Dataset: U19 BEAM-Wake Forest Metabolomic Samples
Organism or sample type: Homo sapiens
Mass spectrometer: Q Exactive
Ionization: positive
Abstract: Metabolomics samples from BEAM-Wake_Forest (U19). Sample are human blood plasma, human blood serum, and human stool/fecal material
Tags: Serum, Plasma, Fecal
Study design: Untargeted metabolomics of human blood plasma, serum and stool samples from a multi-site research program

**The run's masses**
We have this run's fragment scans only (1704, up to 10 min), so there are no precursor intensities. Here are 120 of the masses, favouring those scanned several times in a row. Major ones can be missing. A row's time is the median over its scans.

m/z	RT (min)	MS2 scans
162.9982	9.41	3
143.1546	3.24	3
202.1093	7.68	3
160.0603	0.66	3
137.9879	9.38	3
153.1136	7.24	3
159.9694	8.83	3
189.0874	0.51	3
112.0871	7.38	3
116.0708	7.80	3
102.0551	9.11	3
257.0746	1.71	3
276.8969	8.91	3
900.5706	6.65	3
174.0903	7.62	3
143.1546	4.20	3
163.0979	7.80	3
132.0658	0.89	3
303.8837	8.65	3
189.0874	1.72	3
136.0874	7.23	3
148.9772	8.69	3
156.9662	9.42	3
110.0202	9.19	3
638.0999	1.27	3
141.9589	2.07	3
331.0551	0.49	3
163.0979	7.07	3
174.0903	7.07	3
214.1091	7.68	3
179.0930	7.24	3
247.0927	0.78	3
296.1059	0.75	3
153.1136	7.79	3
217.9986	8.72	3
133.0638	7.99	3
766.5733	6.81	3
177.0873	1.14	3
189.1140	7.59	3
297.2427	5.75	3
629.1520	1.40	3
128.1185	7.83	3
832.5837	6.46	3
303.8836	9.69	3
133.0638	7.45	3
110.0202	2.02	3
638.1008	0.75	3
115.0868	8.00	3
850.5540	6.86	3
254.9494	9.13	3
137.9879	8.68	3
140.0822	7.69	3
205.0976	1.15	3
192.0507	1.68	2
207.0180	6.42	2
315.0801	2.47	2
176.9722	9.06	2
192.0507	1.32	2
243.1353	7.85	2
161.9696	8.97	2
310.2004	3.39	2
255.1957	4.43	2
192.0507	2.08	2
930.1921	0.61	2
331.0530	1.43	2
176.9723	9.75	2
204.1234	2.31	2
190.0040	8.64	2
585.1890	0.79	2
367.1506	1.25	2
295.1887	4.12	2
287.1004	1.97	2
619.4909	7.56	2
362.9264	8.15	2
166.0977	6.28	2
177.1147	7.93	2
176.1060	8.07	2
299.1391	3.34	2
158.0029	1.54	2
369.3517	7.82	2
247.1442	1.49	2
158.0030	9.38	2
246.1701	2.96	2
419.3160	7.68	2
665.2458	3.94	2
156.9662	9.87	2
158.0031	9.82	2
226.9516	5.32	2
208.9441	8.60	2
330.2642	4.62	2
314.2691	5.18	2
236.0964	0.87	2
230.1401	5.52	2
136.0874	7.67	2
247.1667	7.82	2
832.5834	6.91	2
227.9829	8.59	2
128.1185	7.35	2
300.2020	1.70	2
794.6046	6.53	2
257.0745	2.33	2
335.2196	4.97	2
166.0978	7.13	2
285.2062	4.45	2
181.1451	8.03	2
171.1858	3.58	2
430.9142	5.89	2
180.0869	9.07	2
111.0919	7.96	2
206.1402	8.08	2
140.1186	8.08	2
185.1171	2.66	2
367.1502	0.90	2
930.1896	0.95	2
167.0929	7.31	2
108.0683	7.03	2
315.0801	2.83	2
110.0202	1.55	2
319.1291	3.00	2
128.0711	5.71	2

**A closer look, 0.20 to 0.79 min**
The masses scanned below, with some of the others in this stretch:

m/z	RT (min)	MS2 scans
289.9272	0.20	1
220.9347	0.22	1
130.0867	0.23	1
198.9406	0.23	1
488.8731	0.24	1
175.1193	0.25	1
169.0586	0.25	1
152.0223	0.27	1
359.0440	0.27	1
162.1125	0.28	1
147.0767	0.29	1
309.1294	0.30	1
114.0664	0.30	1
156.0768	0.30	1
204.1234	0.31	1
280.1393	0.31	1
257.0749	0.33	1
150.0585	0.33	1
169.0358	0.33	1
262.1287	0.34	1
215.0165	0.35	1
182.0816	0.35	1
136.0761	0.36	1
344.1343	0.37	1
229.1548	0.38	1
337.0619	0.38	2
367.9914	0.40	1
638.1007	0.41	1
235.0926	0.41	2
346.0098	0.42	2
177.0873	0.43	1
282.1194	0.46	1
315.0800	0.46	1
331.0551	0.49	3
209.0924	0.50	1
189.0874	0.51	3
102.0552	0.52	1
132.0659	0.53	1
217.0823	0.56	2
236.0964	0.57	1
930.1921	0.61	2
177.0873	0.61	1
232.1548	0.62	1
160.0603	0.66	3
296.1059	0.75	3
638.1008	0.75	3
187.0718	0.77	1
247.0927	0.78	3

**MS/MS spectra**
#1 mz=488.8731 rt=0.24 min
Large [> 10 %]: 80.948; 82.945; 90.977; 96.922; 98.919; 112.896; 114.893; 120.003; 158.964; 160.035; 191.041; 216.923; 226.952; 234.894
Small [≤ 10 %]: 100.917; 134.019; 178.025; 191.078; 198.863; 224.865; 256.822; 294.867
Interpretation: Likely inorganic or metal-containing ion. Confidence 0.80.

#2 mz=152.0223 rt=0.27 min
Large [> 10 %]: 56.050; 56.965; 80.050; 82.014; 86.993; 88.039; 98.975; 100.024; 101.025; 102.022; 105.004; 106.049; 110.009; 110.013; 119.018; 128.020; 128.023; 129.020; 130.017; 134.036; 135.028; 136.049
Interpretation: Tentative composition C4H7KN3O+. Another ion of the same compound would help confirm this. Much of the strong signal is not assigned to this ion.

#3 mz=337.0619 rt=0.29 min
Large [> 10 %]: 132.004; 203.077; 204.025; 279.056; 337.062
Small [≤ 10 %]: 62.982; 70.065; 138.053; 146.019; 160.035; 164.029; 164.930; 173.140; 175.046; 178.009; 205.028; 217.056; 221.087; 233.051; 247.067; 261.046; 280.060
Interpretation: By mass alone: 70.065 C4H8N+.

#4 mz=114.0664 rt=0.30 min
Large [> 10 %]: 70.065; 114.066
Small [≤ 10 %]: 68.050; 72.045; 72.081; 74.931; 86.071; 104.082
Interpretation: Ion formula C4H8N3O+; adduct and structure open.

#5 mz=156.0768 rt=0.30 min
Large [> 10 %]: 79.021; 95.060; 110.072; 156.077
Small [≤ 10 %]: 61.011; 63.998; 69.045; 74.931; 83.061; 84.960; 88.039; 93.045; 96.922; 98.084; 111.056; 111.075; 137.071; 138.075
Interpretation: Likely histidine, NC(Cc1c[nH]cn1)C(=O)O (C6H9N3O2, [M+H]+). Confidence 0.89.
Fragment ions:
  156.077 = C6H10N3O2+ precursor
  111.056 = C5H7N2O+ (loss of CH3NO)
  110.072 = C5H8N3+ histidine immonium
  95.060 = C5H7N2+ (loss of CH3NO2)
Candidates for C6H9N3O2 [M+H]+, with the chance of each:
  histidine, NC(Cc1c[nH]cn1)C(=O)O: 0.89
  not listed: 0.11

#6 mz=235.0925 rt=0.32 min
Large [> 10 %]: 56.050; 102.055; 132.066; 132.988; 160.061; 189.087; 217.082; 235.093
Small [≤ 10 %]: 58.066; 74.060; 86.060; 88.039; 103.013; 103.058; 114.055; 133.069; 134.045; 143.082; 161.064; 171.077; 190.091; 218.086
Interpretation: Likely Ethylenediaminetriacetic acid, O=C(O)CNCCN(CC(=O)O)CC(=O)O (C8H14N2O6, [M+H]+). Confidence 0.71.
Fragment ions:
  235.093 = C8H15N2O6+ precursor
  217.082 = C8H13N2O5+ (loss of H2O)
  189.087 = C7H13N2O4+ (loss of CH2O2)
  160.061 = C6H10NO4+ (*CCN(CC(=O)O)CC(=O)O)
  132.988 = C2HN2O5+
  132.066 = C5H10NO3+
  102.055 = C4H8NO2+ (*CCNCC(=O)O)
  56.050 = C3H6N+
Candidates for C8H14N2O6 [M+H]+, with the chance of each:
  Ethylenediaminetriacetic acid, O=C(O)CNCCN(CC(=O)O)CC(=O)O: 0.71
  not listed: 0.29

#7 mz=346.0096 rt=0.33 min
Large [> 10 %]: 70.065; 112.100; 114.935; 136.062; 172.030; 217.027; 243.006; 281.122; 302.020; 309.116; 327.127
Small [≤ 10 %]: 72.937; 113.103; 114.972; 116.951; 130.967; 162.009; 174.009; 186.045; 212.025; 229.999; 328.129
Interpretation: Mass differences fit CO2 to 302.020. By mass alone: 136.062 C5H6N5+, 70.065 C4H8N+. Commonly read as 70.065 (proline immonium), though other structures fit.

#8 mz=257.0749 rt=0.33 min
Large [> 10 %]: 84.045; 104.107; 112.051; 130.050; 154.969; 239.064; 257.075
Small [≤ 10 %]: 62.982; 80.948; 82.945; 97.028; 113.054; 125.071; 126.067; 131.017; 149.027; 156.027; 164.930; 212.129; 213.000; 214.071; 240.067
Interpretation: Likely formula C8H14N2O6 ([M+Na]+, ion C8H14N2NaO6+). This scan alone may not settle the call. Confidence 0.85.
Fragment ions:
  257.075 = C8H14N2NaO6+ precursor
  239.064 = C8H12N2NaO5+ (loss of H2O)
  154.969 = C2N2NaO5+
  130.050 = C5H8NO3+
  104.107 = C5H14NO+
  84.045 = C4H6NO+
Candidates for C8H14N2O6 [M+Na]+, with the chance of each:
  Ethylenediaminetriacetic acid, O=C(O)CNCCN(CC(=O)O)CC(=O)O: 0.45
  not listed: 0.55

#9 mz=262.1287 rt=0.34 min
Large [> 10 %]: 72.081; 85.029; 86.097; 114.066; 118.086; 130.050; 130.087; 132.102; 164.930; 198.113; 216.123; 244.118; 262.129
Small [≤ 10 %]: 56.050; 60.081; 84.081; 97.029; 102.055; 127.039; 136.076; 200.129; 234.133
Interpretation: Likely formula C11H19NO6 ([M+H]+, ion C11H20NO6+). This scan alone may not settle the call. Confidence 0.90.
Fragment ions:
  262.129 = C11H20NO6+ precursor
  244.118 = C11H18NO5+ (loss of H2O)
  234.133 = C10H20NO5+ (loss of CO)
  216.123 = C10H18NO4+ (loss of CH2O2)
  200.129 = C10H18NO3+ (loss of CH2O3)
  198.113 = C10H16NO3+ (loss of CH2O2 + H2O)
  136.076 = C8H10NO+
  132.102 = C6H14NO2+
  130.087 = C6H12NO2+
  130.050 = C5H8NO3+
  127.039 = C6H7O3+
  118.086 = C5H12NO2+
  102.055 = C4H8NO2+
  97.029 = C5H5O2+
  86.097 = C5H12N+
  85.029 = C4H5O2+
  84.081 = C5H10N+
  72.081 = C4H10N+
  60.081 = C3H10N+
  56.050 = C3H6N+

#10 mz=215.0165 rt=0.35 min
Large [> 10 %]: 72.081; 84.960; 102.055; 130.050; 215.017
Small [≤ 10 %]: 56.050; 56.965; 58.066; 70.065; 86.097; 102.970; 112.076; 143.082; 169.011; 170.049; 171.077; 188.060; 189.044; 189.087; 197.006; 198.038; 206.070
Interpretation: Unknown.

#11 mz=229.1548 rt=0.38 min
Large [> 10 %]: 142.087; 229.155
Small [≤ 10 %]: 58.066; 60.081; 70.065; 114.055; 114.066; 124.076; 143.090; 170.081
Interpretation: Likely Tmap, CC(C(=O)N1CCCC1C(=O)[O-])[N+](C)(C)C (C11H21N2O3, [M]+). Confidence 0.71.
Fragment ions:
  229.155 = C11H21N2O3+ precursor
  170.081 = C8H12NO3+ (loss of C3H9N)
  142.087 = C7H12NO2+ (loss of C4H9NO)
  124.076 = C7H10NO+
  114.055 = C5H8NO2+
  70.065 = C4H8N+ pyrrolinium (proline/pyrrolidine immonium)
  60.081 = C3H10N+ protonated trimethylamine
  58.066 = C3H8N+
Candidates for C11H20N2O3 [M]+, with the chance of each:
  Tmap, CC(C(=O)N1CCCC1C(=O)[O-])[N+](C)(C)C: 0.71
  not listed: 0.29

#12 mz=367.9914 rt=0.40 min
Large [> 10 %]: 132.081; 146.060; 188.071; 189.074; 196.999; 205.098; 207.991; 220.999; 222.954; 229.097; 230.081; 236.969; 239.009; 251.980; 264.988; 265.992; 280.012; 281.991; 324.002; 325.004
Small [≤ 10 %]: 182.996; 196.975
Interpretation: Likely metal adduct ion. This scan alone may not settle the call. Confidence 0.77.

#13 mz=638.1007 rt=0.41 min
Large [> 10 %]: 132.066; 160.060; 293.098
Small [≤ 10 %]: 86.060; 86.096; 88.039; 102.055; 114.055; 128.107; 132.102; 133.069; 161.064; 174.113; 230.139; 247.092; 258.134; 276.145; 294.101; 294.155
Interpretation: By mass alone: 160.060 C6H10NO4+, 132.066 C5H10NO3+.

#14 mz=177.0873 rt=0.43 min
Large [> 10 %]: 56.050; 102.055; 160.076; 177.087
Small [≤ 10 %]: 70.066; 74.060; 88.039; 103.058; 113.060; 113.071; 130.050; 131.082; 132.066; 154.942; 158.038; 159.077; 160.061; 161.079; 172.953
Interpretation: Tentatively Ethylenediaminediacetic acid, O=C(O)CNCCNCC(=O)O (C6H12N2O4, [M+H]+). Confidence 0.61. Likely class: Carboxylic acids and derivatives.
Fragment ions:
  177.087 = C6H13N2O4+ precursor
  160.061 = C6H10NO4+ (loss of NH3)
  159.077 = C6H11N2O3+ (loss of H2O)
  132.066 = C5H10NO3+ (loss of CH3NO)
  131.082 = C5H11N2O2+ (loss of CH2O2)
  102.055 = C4H8NO2+ (loss of C2H5NO2)
  56.050 = C3H6N+
Candidates for C6H12N2O4 [M+H]+, with the chance of each:
  Ethylenediaminediacetic acid, O=C(O)CNCCNCC(=O)O: 0.61
  2-[2-aminoethyl(carboxymethyl)amino]acetic acid, NCCN(CC(=O)O)CC(=O)O: 0.11
  not listed: 0.28

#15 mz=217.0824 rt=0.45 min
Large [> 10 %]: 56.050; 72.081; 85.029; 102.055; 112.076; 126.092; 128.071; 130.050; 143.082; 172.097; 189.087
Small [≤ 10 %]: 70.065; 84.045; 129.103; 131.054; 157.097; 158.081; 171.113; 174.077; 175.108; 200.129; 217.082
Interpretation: Tentative composition C8H13N2O5+. Confidence 0.84.
Fragment ions:
  217.082 = C8H13N2O5+ precursor
  189.087 = C7H13N2O4+ (loss of CO)
  174.077 = C7H12NO4+ (loss of HNCO)
  158.081 = C7H12NO3+ (loss of CHNO2)
  143.082 = C6H11N2O2+ (loss of C2H2O3)
  130.050 = C5H8NO3+ (loss of C3H5NO2)
  129.103 = C6H13N2O+ (loss of C2O4)
  128.071 = C6H10NO2+ (loss of C2H3NO3)
  126.092 = C7H12NO+ (loss of CHNO4)
  112.076 = C6H10NO+
  102.055 = C4H8NO2+
  85.029 = C4H5O2+
  84.045 = C4H6NO+
  72.081 = C4H10N+
  70.065 = C4H8N+
  56.050 = C3H6N+

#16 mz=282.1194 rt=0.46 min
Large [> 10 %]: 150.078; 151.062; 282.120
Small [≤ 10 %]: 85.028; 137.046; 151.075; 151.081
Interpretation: Tentative composition C11H16N5O4+. Confidence 0.83.
Fragment ions:
  282.120 = C11H16N5O4+ precursor
  151.062 = C6H7N4O+
  150.078 = C6H8N5+

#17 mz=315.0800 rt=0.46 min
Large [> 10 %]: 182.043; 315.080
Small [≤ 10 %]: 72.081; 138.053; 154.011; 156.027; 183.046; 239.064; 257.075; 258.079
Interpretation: C10H16N2O8, seen as [M+Na]+. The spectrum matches EDTA, N(CCN(CC(=O)O)CC(=O)O)(CC(=O)O)CC(=O)O (MSI level 2).
Fragment ions:
  315.080 = C10H16N2NaO8+ precursor
  257.075 = C8H14N2NaO6+ (loss of C2H2O2)
  239.064 = C8H12N2NaO5+ (loss of C2H4O3)
  182.043 = C6H9NNaO4+
  156.027 = C4H7NNaO4+
  154.011 = C4H5NNaO4+
  138.053 = C5H9NNaO2+
  72.081 = C4H10N+

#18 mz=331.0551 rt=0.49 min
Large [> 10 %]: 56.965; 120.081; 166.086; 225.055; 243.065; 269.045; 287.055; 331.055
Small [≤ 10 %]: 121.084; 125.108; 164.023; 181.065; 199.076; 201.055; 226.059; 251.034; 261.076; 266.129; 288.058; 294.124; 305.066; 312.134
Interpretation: Elutes with scan 17, and the two masses fit one molecule, C10H16N2O8, as [M+Na]+ there and [M+K]+ here. Going by this scan only: Likely metal adduct ion. Confidence 0.50.

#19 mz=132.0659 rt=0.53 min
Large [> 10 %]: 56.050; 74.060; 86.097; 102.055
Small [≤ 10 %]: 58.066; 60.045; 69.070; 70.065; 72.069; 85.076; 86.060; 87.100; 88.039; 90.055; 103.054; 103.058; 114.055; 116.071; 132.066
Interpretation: Tentative composition C5H10NO3+. Much of the strong signal is not assigned to this ion.

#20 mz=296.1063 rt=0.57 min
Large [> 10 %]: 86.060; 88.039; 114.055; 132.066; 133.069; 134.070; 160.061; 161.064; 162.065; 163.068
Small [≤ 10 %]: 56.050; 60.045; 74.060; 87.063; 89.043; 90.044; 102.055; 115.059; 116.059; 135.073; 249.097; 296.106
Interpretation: By mass alone: 132.066 C5H10NO3+, 114.055 C5H8NO2+, 88.039 C3H6NO2+, 86.060 C4H8NO+, 74.060 C3H8NO+.

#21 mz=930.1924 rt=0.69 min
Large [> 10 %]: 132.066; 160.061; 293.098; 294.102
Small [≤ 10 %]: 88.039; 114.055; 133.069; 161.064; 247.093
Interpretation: By mass alone: 160.061 C6H10NO4+, 132.066 C5H10NO3+.

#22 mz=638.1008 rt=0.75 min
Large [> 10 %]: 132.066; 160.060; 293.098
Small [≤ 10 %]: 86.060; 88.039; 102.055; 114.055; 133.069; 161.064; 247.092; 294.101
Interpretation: By mass alone: 160.060 C6H10NO4+, 132.066 C5H10NO3+.

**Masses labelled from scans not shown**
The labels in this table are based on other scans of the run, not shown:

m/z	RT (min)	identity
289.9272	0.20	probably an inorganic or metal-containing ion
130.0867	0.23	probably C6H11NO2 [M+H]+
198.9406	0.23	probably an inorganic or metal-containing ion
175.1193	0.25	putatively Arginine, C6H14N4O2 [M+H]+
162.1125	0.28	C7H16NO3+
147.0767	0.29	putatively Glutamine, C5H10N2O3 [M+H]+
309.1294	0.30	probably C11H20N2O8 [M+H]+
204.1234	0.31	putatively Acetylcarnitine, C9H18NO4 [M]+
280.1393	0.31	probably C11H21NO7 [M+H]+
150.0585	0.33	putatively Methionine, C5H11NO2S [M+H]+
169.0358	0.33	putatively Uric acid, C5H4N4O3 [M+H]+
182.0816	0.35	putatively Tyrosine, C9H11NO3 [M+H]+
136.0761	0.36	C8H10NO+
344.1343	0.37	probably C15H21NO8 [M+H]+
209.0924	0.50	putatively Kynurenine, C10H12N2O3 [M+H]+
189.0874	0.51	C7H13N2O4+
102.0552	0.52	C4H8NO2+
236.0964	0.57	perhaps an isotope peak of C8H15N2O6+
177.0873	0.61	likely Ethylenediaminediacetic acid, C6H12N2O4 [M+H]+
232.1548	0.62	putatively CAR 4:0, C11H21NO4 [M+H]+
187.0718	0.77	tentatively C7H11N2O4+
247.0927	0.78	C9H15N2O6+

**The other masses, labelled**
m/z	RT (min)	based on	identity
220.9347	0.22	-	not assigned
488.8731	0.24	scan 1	probably an inorganic or metal-containing ion
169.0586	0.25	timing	probably [M+Na]+ of the molecule that gives 147.0767 (putatively Glutamine)
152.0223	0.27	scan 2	tentatively C4H7KN3O+ (the spectrum may be mixed)
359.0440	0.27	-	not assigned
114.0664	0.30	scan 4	probably C4H8N3O+
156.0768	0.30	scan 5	likely histidine, C6H9N3O2 [M+H]+
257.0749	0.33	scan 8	probably C8H14N2O6 [M+Na]+
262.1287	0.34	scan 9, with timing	probably [M+H-H2O]+ of the molecule that gives 280.1393 (C11H21NO7)
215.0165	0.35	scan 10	not assigned
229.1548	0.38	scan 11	likely Tmap, C11H21N2O3 [M]+
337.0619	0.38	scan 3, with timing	probably [M+2Na-H]+ of the molecule that gives 315.0800 (putatively EDTA), usually a lab contaminant
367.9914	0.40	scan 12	probably a metal adduct ion
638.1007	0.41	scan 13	not assigned
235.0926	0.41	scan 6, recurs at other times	likely Ethylenediaminetriacetic acid, C8H14N2O6 [M+H]+ (perhaps background, or a peak's tail)
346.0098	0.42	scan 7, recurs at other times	not assigned (perhaps background, or a peak's tail)
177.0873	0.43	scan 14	tentatively Ethylenediaminediacetic acid, C6H12N2O4 [M+H]+
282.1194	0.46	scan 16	tentatively C11H16N5O4+
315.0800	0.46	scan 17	putatively EDTA, C10H16N2O8 [M+Na]+, usually a lab contaminant
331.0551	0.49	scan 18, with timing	probably [M+K]+ of the molecule that gives 315.0800 (putatively EDTA), usually a lab contaminant
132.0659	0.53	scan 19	tentatively C5H10NO3+ (the spectrum may be mixed)
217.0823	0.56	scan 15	tentatively C8H13N2O5+
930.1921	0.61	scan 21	not assigned
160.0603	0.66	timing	probably [M+H-NH3]+ of the molecule that gives 177.0873 (likely Ethylenediaminediacetic acid)
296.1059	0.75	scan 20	not assigned
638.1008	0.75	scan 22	not assigned

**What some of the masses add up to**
- At 0.29 min, 2 masses probably come from one molecule, putatively Glutamine (C5H10N2O3): 147.0767 [M+H]+ and 169.0586 [M+Na]+.
- At 0.31 min, 2 masses probably come from one molecule, C11H21NO7: 280.1393 [M+H]+ and 262.1287 [M+H-H2O]+.
- At 0.46 min, 3 masses probably come from one molecule, putatively EDTA (C10H16N2O8), usually a lab contaminant: 315.0800 [M+Na]+, 331.0551 [M+K]+ and 337.0619 [M+2Na-H]+.
- At 0.61 min, 2 masses probably come from one molecule, likely Ethylenediaminediacetic acid (C6H12N2O4): 177.0873 [M+H]+ and 160.0603 [M+H-NH3]+.